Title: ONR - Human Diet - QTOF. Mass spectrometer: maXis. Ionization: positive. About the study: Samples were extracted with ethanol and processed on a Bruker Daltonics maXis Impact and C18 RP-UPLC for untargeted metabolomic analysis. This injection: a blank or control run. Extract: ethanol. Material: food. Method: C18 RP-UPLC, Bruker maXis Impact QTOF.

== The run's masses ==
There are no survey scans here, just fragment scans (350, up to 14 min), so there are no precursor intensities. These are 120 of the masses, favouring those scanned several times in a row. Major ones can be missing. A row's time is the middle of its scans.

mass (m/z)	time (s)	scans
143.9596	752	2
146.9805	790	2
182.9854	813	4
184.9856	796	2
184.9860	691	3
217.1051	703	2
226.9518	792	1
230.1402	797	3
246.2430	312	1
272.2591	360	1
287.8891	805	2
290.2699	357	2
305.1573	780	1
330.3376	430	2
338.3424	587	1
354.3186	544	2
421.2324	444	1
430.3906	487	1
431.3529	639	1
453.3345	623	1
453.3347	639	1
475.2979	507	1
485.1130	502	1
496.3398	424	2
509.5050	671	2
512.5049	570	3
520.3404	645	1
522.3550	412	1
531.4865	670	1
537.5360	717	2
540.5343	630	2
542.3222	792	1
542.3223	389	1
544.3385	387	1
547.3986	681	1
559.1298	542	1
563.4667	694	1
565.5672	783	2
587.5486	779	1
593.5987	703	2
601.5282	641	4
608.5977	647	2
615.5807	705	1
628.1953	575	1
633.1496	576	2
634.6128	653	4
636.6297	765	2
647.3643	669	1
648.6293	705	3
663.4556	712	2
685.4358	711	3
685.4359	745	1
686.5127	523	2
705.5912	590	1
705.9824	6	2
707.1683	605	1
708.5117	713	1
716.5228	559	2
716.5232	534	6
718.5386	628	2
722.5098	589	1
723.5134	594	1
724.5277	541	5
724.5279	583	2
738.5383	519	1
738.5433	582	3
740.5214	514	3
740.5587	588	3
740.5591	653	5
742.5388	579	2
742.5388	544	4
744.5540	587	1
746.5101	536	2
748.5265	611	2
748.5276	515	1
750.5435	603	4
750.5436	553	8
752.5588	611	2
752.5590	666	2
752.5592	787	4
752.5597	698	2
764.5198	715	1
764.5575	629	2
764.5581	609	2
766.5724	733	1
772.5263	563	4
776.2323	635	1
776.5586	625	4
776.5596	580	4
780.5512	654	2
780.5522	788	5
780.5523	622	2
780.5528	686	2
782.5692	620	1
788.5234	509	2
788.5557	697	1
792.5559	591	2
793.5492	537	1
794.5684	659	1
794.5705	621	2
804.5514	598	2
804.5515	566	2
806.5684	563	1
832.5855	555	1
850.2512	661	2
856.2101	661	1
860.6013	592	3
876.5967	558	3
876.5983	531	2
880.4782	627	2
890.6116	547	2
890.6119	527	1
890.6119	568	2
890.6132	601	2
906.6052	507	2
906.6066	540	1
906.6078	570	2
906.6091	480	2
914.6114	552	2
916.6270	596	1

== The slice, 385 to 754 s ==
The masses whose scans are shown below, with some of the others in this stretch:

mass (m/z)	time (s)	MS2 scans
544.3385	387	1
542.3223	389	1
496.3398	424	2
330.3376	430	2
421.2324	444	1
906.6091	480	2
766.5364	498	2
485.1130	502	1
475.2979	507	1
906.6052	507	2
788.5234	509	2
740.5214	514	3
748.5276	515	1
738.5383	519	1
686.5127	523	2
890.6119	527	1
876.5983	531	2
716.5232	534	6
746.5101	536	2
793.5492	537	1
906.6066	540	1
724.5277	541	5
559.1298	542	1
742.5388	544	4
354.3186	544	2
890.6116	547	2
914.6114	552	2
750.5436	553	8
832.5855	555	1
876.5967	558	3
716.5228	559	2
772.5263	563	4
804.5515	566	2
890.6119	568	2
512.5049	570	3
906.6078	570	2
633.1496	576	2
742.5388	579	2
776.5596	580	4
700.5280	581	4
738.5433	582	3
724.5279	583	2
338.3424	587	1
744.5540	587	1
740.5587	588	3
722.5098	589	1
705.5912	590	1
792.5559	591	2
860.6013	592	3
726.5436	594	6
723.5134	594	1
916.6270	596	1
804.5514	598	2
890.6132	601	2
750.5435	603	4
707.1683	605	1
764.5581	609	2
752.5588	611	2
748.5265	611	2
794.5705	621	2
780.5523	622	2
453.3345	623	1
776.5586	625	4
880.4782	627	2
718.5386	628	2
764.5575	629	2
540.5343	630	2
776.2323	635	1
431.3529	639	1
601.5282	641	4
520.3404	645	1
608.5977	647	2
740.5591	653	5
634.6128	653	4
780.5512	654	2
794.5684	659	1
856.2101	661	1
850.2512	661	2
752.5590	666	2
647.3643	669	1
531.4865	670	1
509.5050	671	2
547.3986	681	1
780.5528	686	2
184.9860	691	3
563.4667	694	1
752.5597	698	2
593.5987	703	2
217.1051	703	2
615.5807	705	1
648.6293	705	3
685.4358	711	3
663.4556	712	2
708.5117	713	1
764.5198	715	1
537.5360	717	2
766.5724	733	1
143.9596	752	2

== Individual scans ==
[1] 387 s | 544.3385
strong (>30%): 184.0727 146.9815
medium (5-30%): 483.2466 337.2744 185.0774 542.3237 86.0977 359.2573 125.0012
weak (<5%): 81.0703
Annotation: Probably LPC 20:4, C28H50NO7P, as [M+H]+.
Peak formulas, by exact mass: 81.0703: C6H9+; 337.2744: C21H37O3+; 359.2573: C23H35O3+

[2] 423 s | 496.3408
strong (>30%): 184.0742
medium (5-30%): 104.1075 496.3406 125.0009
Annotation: Ion formula C24H51NO7P+; adduct and structure open. Likely class: Glycerophospholipids.
Peak formulas, by exact mass: 104.1075: C5H14NO+; 125.0009: C2H6O4P+; 496.3406: C24H51NO7P+ (precursor)

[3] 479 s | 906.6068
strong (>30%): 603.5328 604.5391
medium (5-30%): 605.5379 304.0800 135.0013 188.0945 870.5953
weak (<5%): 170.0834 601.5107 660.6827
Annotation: Ion formula C47H89NO13P+; adduct and structure open. Likely class: Glycerophospholipids.
Peak formulas, by exact mass: 304.0800: C8H19NO9P+; 603.5328: C39H71O4+

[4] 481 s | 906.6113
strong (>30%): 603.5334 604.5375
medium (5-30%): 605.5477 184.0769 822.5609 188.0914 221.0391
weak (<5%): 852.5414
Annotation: Ion formula C47H89NO13P+; adduct and structure open. Likely class: Glycerophospholipids.
Peak formulas, by exact mass: 188.0914: C8H14NO4+; 603.5334: C39H71O4+

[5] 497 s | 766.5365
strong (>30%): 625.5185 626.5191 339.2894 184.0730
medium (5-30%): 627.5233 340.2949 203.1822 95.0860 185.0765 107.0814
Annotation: Ion formula C43H77NO8P+; adduct and structure open. Likely class: Glycerophospholipids.
Peak formulas, by exact mass: 95.0860: C7H11+; 339.2894: C21H39O3+; 625.5185: C41H69O4+ (C2H8NO4P lost)

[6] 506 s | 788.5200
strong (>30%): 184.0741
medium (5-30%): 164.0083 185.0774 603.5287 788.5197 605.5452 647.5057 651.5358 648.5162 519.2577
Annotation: The ion is best explained as C45H75NO8P+.
Peak formulas, by exact mass: 647.5057: C43H67O4+ (C2H8NO4P lost); 651.5358: C43H71O4+ (C2H4NO4P lost); 788.5197: C45H75NO8P+ (precursor)

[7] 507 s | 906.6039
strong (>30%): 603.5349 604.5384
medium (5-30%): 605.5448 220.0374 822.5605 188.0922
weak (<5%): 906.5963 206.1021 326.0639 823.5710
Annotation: Ion formula C47H89NO13P+; adduct and structure open. Likely class: Glycerophospholipids.
Peak formulas, by exact mass: 188.0922: C8H14NO4+; 220.0374: C7H11NO5P+; 603.5349: C39H71O4+; 906.5963: C47H89NO13P+ (precursor)

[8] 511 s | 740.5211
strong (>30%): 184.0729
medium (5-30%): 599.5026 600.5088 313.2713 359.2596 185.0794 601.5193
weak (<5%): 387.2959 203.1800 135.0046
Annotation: Ion formula C41H75NO8P+; adduct and structure open. Likely class: Glycerophospholipids.
Peak formulas, by exact mass: 203.1800: C15H23+; 359.2596: C23H35O3+; 599.5026: C39H67O4+ (C2H8NO4P lost); 601.5193: C39H69O4+ (C2H6NO4P lost)

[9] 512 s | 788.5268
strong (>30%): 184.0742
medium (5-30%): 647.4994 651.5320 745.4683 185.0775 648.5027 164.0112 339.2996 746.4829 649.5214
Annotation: Level 4: C45H75NO8P+.
Peak formulas, by exact mass: 164.0112: C4H7NO4P+; 649.5214: C43H69O4+ (C2H6NO4P lost); 745.4683: C42H68NO8P+•

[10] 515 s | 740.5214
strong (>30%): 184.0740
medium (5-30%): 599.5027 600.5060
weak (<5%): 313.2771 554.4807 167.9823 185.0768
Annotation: Ion formula C41H75NO8P+; adduct and structure open. Likely class: Glycerophospholipids.
Peak formulas, by exact mass: 599.5027: C39H67O4+ (C2H8NO4P lost)

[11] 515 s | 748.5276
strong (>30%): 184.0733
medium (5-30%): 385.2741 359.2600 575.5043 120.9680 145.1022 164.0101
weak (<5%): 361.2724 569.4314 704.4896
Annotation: Ion formula C43H75NO7P+; adduct and structure open. Likely class: Glycerophospholipids.
Peak formulas, by exact mass: 120.9680: C2H2O4P+; 145.1022: C11H13+; 164.0101: C4H7NO4P+; 361.2724: C23H37O3+; 385.2741: C25H37O3+; 569.4314: C33H62O5P+ (C10H13NO2 lost); 575.5043: C37H67O4+ (C6H8NO3P lost)

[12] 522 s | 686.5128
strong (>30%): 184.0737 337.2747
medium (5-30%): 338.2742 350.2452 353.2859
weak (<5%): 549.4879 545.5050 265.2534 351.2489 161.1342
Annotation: ether phosphatidylcholine; PC O-30:3; C38H72NO7P; [M+H]+.
Peak formulas, by exact mass: 337.2747: C21H37O3+; 350.2452: C17H37NO4P+; 549.4879: C35H65O4+ (C3H8NO3P lost)

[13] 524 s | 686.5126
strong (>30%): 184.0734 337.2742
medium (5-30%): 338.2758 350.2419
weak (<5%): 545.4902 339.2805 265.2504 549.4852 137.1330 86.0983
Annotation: [M+H]+ of PC O-30:3, C38H72NO7P (rule-based lipid annotation).
Peak formulas, by exact mass: 337.2742: C21H37O3+

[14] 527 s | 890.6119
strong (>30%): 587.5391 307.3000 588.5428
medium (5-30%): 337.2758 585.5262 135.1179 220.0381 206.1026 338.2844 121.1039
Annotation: Ion C47H89NO12P+, likely [M+H]+ of C47H88NO12P; structure open. Likely class: Glycerophospholipids.
Possible structures for C47H88NO12P [M+H]+ (probability): CCCCCC=CCC=CCCCCCCCC(=O)OC(COCCCCCCCCC=CCCCCCCCC)COP(=O)(O)OCCNCC1(O)OCC(O)C(O)C1O (in silico) (0.13); something else (0.87)
Peak formulas, by exact mass: 135.1179: C10H15+; 206.1026: C8H16NO5+; 307.3000: C21H39O+; 337.2758: C24H35N+•; 338.2844: C24H36N+; 585.5262: C39H69O3+; 587.5391: C39H71O3+

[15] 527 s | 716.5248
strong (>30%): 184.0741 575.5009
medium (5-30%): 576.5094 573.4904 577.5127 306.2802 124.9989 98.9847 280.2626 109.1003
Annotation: Ion formula C39H75NO8P+; adduct and structure open. Likely class: Glycerophospholipids.
Peak formulas, by exact mass: 98.9847: H4O4P+; 109.1003: C8H13+; 124.9989: C2H6O4P+; 280.2626: C18H34NO+; 306.2802: C20H36NO+; 573.4904: C37H65O4+; 576.5094: C33H71NO4P+ (C6H4O4 lost)

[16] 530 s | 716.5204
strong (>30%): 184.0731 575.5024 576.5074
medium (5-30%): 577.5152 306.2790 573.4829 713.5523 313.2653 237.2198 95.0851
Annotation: Ion formula C39H75NO8P+; adduct and structure open. Likely class: Glycerophospholipids.
Peak formulas, by exact mass: 95.0851: C7H11+; 306.2790: C20H36NO+; 575.5024: C37H67O4+ (C2H8NO4P lost)

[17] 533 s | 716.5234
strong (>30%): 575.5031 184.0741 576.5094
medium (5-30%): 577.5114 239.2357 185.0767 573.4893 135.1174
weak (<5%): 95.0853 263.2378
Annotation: Ion formula C39H75NO8P+; adduct and structure open. Likely class: Glycerophospholipids.
Peak formulas, by exact mass: 95.0853: C7H11+; 135.1174: C10H15+; 263.2378: C18H31O+; 573.4893: C37H65O4+; 575.5031: C37H67O4+ (C2H8NO4P lost)

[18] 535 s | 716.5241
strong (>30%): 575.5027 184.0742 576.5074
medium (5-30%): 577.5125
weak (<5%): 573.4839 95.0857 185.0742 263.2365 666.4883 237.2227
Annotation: Ion formula C39H75NO8P+; adduct and structure open. Likely class: Glycerophospholipids.
Peak formulas, by exact mass: 95.0857: C7H11+; 575.5027: C37H67O4+ (C2H8NO4P lost)

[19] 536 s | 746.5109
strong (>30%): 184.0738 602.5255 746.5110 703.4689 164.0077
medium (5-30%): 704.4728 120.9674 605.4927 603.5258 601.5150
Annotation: Ion formula probably C41H74NNaO7P+. Likely class: Glycerophospholipids.
Peak formulas, by exact mass: 164.0077: C2H8NNaO4P+; 601.5150: C37H70NaO4+ (C4H4NO3P lost); 703.4689: C39H69NaO7P+ (C2H5N lost); 704.4728: C39H70NaO7P+•; 746.5110: C41H74NNaO7P+ (precursor)

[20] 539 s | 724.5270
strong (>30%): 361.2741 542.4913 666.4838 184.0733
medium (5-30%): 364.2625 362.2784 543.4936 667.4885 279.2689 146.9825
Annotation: Ion formula C41H75NO7P+; adduct and structure open. Likely class: Glycerophospholipids.
Peak formulas, by exact mass: 279.2689: C19H35O+; 361.2741: C23H37O3+; 666.4838: C38H69NO6P+ (C3H6O lost)

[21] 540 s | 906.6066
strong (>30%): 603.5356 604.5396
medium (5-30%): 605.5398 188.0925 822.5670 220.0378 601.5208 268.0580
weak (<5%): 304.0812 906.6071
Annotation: Ion formula C47H89NO13P+; adduct and structure open. Likely class: Glycerophospholipids.
Peak formulas, by exact mass: 188.0925: C8H14NO4+; 220.0378: C7H11NO5P+; 268.0580: C8H15NO7P+; 304.0812: C15H14NO6+; 601.5208: C39H69O4+; 603.5356: C39H71O4+; 822.5670: C46H81NO9P+; 906.6071: C47H89NO13P+ (precursor)

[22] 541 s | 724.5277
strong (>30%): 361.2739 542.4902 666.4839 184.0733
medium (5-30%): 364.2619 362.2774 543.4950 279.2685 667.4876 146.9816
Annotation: Ion formula C41H75NO7P+; adduct and structure open. Likely class: Glycerophospholipids.
Peak formulas, by exact mass: 279.2685: C19H35O+; 361.2739: C23H37O3+; 364.2619: C18H39NO4P+; 666.4839: C38H69NO6P+ (C3H6O lost)

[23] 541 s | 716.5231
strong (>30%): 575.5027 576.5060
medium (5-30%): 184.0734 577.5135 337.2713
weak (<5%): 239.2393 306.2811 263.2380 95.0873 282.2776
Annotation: Ion formula C39H75NO8P+; adduct and structure open. Likely class: Glycerophospholipids.
Peak formulas, by exact mass: 263.2380: C18H31O+; 575.5027: C37H67O4+ (C2H8NO4P lost)

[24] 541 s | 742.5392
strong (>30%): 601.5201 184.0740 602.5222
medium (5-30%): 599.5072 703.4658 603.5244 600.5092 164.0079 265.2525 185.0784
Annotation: Ion formula C41H77NO8P+; adduct and structure open. Likely class: Glycerophospholipids.
Peak formulas, by exact mass: 265.2525: C18H33O+; 601.5201: C39H69O4+ (C2H8NO4P lost)

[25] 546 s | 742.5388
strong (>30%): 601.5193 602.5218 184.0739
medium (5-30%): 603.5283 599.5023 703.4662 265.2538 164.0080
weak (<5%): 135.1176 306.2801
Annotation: Ion formula C41H77NO8P+; adduct and structure open. Likely class: Glycerophospholipids.
Peak formulas, by exact mass: 135.1176: C10H15+; 265.2538: C18H33O+; 306.2801: C20H36NO+; 599.5023: C39H67O4+; 601.5193: C39H69O4+ (C2H8NO4P lost)

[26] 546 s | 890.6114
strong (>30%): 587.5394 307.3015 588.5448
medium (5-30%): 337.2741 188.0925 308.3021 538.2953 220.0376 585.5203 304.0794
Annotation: Ion C47H89NO12P+, likely [M+H]+ of C47H88NO12P; structure open. Likely class: Glycerophospholipids.
Possible structures for C47H88NO12P [M+H]+ (probability): CCCCCC=CCC=CCCCCCCCC(=O)OC(COCCCCCCCCC=CCCCCCCCC)COP(=O)(O)OCCNCC1(O)OCC(O)C(O)C1O (in silico) (0.13); something else (0.87)
Peak formulas, by exact mass: 188.0925: C8H14NO4+; 220.0376: C7H11NO5P+; 304.0794: C8H19NO9P+; 337.2741: C21H37O3+; 587.5394: C39H71O3+

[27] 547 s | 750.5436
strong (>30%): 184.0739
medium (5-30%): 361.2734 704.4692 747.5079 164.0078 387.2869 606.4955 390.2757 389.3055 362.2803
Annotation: Ion formula C43H77NO7P+; adduct and structure open. Likely class: Glycerophospholipids.
Peak formulas, by exact mass: 361.2734: C23H37O3+; 389.3055: C25H41O3+; 390.2757: C20H41NO4P+

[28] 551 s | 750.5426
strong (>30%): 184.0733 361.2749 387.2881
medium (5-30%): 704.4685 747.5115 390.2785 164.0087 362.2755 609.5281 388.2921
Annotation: Ion formula C43H77NO7P+; adduct and structure open. Likely class: Glycerophospholipids.
Peak formulas, by exact mass: 361.2749: C23H37O3+; 387.2881: C25H39O3+

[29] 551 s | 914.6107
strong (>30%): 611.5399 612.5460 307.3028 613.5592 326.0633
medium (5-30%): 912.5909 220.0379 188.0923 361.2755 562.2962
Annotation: Not annotated.

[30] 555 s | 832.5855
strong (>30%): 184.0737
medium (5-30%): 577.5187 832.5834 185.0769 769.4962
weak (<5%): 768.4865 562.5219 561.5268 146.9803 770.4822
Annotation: Lipid PC 40:7 (C48H82NO8P, [M+H]+); chains and positions are not fixed.
Peak formulas, by exact mass: 577.5187: C37H69O4+; 832.5834: C48H83NO8P+ (precursor)

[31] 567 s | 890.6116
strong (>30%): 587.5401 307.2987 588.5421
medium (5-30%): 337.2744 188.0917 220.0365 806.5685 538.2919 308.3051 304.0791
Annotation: Ion C47H89NO12P+, likely [M+H]+ of C47H88NO12P; structure open. Likely class: Glycerophospholipids.
Possible structures for C47H88NO12P [M+H]+ (probability): CCCCCC=CCC=CCCCCCCCC(=O)OC(COCCCCCCCCC=CCCCCCCCC)COP(=O)(O)OCCNCC1(O)OCC(O)C(O)C1O (in silico) (0.13); something else (0.87)
Peak formulas, by exact mass: 188.0917: C8H14NO4+; 220.0365: C7H11NO5P+; 304.0791: C8H19NO9P+; 307.2987: C21H39O+; 337.2744: C21H37O3+; 587.5401: C39H71O3+; 806.5685: C46H81NO8P+

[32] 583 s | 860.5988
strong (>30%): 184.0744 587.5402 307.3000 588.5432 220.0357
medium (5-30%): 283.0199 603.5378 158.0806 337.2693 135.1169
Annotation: Fragments with one fitting formula: 135.1169 C10H15+.

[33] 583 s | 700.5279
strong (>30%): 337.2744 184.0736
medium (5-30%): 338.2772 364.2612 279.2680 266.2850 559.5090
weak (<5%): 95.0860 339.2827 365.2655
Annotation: Ion formula C39H75NO7P+; adduct and structure open. Likely class: Glycerophospholipids.
Peak formulas, by exact mass: 266.2850: C18H36N+; 279.2680: C19H35O+; 337.2744: C21H37O3+; 364.2612: C18H39NO4P+; 559.5090: C37H67O3+ (C2H8NO4P lost)

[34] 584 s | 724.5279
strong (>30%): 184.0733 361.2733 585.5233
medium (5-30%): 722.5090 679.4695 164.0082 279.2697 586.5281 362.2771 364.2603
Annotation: Ion formula C41H75NO7P+; adduct and structure open. Likely class: Glycerophospholipids.
Peak formulas, by exact mass: 361.2733: C23H37O3+; 364.2603: C18H39NO4P+; 585.5233: C39H69O3+ (C2H6NO4P lost); 679.4695: C39H68O7P+ (C2H7N lost)

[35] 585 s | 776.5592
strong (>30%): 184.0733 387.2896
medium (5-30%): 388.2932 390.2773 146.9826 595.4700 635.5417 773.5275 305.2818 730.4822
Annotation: Ion formula C45H79NO7P+; adduct and structure open. Likely class: Glycerophospholipids.
Peak formulas, by exact mass: 387.2896: C25H39O3+; 390.2773: C20H41NO4P+; 635.5417: C43H71O3+ (C2H8NO4P lost)

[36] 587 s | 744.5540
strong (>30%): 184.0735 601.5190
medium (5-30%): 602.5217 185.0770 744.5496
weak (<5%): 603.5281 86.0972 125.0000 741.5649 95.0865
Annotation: Ion formula C41H79NO8P+; adduct and structure open. Likely class: Glycerophospholipids.
Peak formulas, by exact mass: 601.5190: C39H69O4+; 744.5496: C41H79NO8P+ (precursor)

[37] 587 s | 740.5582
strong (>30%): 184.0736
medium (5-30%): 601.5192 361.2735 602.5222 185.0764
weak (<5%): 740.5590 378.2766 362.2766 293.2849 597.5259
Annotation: Lipid: PC O-34:4 (C42H78NO7P, [M+H]+).
Peak formulas, by exact mass: 361.2735: C23H37O3+; 378.2766: C19H41NO4P+; 601.5192: C39H69O4+ (C3H10NO3P lost); 740.5590: C42H79NO7P+ (precursor)

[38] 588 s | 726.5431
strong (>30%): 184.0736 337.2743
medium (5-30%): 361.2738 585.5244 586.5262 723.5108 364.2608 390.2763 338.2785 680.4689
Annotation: Ion formula C41H77NO7P+; adduct and structure open. Likely class: Glycerophospholipids.
Peak formulas, by exact mass: 337.2743: C21H37O3+; 361.2738: C23H37O3+; 364.2608: C18H39NO4P+; 390.2763: C20H41NO4P+; 585.5244: C39H69O3+ (C2H8NO4P lost)

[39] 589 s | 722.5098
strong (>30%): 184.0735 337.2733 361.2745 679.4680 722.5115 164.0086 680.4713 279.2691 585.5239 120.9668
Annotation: Ion formula probably C39H74NNaO7P+. Likely class: Glycerophospholipids.
Peak formulas, by exact mass: 164.0086: C2H8NNaO4P+; 279.2691: C19H35O+; 337.2733: C21H37O3+; 361.2745: C23H37O3+; 585.5239: C37H70NaO3+ (C2H4NO4P lost); 679.4680: C37H69NaO7P+ (C2H5N lost); 722.5115: C39H74NNaO7P+ (precursor)

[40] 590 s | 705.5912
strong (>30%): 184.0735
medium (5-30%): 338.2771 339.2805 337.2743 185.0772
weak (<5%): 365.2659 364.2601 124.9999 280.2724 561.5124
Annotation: Level 3: SM 34:0;O2 | C39H81N2O6P | [M+H]+.
Peak formulas, by exact mass: 337.2743: C21H37O3+

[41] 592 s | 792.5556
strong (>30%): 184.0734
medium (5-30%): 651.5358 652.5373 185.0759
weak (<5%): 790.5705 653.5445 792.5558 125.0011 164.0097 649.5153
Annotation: Ion formula C45H79NO8P+; adduct and structure open. Likely class: Glycerophospholipids.
Peak formulas, by exact mass: 651.5358: C43H71O4+ (C2H8NO4P lost); 792.5558: C45H79NO8P+ (precursor)

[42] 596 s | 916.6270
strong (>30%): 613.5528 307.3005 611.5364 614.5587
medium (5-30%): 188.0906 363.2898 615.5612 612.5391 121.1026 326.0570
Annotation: Unassigned.

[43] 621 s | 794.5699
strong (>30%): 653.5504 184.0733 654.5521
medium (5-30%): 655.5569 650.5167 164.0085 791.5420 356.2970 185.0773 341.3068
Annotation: Ion formula C45H81NO8P+; adduct and structure open. Likely class: Glycerophospholipids.
Peak formulas, by exact mass: 650.5167: C42H68NO4+; 653.5504: C43H73O4+ (C2H8NO4P lost)

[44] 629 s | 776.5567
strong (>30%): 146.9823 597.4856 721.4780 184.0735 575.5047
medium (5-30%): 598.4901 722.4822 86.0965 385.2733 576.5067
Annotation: Ion formula probably C45H79NO7P+.

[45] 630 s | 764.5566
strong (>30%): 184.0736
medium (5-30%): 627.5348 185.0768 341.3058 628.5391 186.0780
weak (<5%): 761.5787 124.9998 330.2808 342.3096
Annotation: Lipid: PC O-36:6 (C44H78NO7P, [M+H]+).
Peak formulas, by exact mass: 341.3058: C21H41O3+; 627.5348: C41H71O4+ (C3H8NO3P lost)

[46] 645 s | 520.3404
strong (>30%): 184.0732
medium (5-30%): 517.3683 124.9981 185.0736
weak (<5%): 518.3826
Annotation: Ion C26H51NO7P+, likely [M+H]+ of C26H50NO7P; structure open. Likely class: Glycerophospholipids.

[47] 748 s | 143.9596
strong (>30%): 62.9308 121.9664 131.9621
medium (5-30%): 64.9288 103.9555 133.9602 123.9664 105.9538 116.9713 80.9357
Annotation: Likely inorganic or metal-containing ion.

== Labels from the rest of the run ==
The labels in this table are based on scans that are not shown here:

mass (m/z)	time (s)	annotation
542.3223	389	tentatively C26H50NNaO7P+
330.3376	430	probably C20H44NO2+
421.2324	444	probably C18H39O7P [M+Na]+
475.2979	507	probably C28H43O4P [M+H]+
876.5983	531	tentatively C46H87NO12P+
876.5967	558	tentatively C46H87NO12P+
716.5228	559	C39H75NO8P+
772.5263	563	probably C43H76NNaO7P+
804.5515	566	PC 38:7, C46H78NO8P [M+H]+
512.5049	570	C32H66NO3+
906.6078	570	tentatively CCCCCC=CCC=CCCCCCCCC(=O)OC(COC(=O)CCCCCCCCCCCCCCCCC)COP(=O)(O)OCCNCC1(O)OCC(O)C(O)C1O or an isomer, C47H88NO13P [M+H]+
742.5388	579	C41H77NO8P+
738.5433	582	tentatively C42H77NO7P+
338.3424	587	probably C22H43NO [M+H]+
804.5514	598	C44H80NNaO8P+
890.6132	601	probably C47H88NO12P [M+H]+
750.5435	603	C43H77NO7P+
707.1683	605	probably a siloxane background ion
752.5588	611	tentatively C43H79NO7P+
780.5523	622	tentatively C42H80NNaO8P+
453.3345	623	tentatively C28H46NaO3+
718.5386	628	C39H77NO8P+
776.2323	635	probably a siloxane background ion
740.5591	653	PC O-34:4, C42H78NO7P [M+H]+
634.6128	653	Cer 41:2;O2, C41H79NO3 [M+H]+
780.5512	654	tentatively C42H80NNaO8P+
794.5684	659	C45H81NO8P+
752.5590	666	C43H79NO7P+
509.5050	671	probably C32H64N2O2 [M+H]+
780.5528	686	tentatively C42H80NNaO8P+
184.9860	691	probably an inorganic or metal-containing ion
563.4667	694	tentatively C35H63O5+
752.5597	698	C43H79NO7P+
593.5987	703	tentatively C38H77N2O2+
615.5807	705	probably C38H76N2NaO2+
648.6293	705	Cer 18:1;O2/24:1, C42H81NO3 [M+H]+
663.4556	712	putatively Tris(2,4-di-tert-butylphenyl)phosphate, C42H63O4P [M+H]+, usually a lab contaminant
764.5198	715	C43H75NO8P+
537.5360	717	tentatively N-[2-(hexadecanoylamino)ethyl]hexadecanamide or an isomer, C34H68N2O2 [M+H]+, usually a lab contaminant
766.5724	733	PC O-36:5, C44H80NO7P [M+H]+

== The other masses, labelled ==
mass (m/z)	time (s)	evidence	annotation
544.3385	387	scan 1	likely LPC 20:4, C28H50NO7P [M+H]+
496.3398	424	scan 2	C24H51NO7P+
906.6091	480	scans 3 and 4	C47H89NO13P+
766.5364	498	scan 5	C43H77NO8P+
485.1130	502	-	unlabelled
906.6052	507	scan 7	C47H89NO13P+
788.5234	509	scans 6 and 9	C45H75NO8P+
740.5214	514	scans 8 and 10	C41H75NO8P+
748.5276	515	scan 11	C43H75NO7P+
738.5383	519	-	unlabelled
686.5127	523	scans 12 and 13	PC O-30:3, C38H72NO7P [M+H]+
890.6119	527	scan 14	probably C47H88NO12P [M+H]+
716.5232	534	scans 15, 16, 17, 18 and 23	C39H75NO8P+
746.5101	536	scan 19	tentatively C41H74NNaO7P+
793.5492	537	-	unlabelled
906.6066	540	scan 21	C47H89NO13P+
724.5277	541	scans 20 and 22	C41H75NO7P+
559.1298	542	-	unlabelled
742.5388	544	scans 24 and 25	C41H77NO8P+
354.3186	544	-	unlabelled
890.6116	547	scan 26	probably C47H88NO12P [M+H]+
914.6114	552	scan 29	unlabelled
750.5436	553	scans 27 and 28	C43H77NO7P+
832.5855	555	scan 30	PC 40:7, C48H82NO8P [M+H]+
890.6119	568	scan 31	probably C47H88NO12P [M+H]+
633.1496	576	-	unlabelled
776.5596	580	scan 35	C45H79NO7P+
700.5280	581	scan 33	C39H75NO7P+
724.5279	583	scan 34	C41H75NO7P+
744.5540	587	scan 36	C41H79NO8P+
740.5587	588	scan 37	PC O-34:4, C42H78NO7P [M+H]+
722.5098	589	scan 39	tentatively C39H74NNaO7P+
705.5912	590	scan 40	SM 34:0;O2, C39H81N2O6P [M+H]+
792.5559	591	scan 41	C45H79NO8P+
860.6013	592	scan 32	unlabelled
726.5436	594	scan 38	C41H77NO7P+
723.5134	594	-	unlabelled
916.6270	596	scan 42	unlabelled
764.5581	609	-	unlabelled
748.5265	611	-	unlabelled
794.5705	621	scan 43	C45H81NO8P+
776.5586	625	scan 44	tentatively C45H79NO7P+
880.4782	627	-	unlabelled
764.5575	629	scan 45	PC O-36:6, C44H78NO7P [M+H]+
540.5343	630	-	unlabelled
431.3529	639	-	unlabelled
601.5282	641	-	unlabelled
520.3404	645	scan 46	probably C26H50NO7P [M+H]+
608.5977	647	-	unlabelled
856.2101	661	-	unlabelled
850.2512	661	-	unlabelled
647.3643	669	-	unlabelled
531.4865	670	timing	probably [M+Na]+ of the molecule that gives 509.5050 (C32H64N2O2)
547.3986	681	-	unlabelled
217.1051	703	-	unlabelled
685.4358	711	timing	probably [M+Na]+ of the molecule that gives 663.4556 (putatively Tris(2,4-di-tert-butylphenyl)phosphate), usually a lab contaminant
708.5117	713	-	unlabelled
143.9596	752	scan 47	probably an inorganic or metal-containing ion

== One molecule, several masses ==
- At 671 s, 2 masses probably come from one molecule, C32H64N2O2: 509.5050 [M+H]+ and 531.4865 [M+Na]+.
- At 712 s, 2 masses probably come from one molecule, putatively Tris(2,4-di-tert-butylphenyl)phosphate (C42H63O4P), usually a lab contaminant: 663.4556 [M+H]+ and 685.4358 [M+Na]+.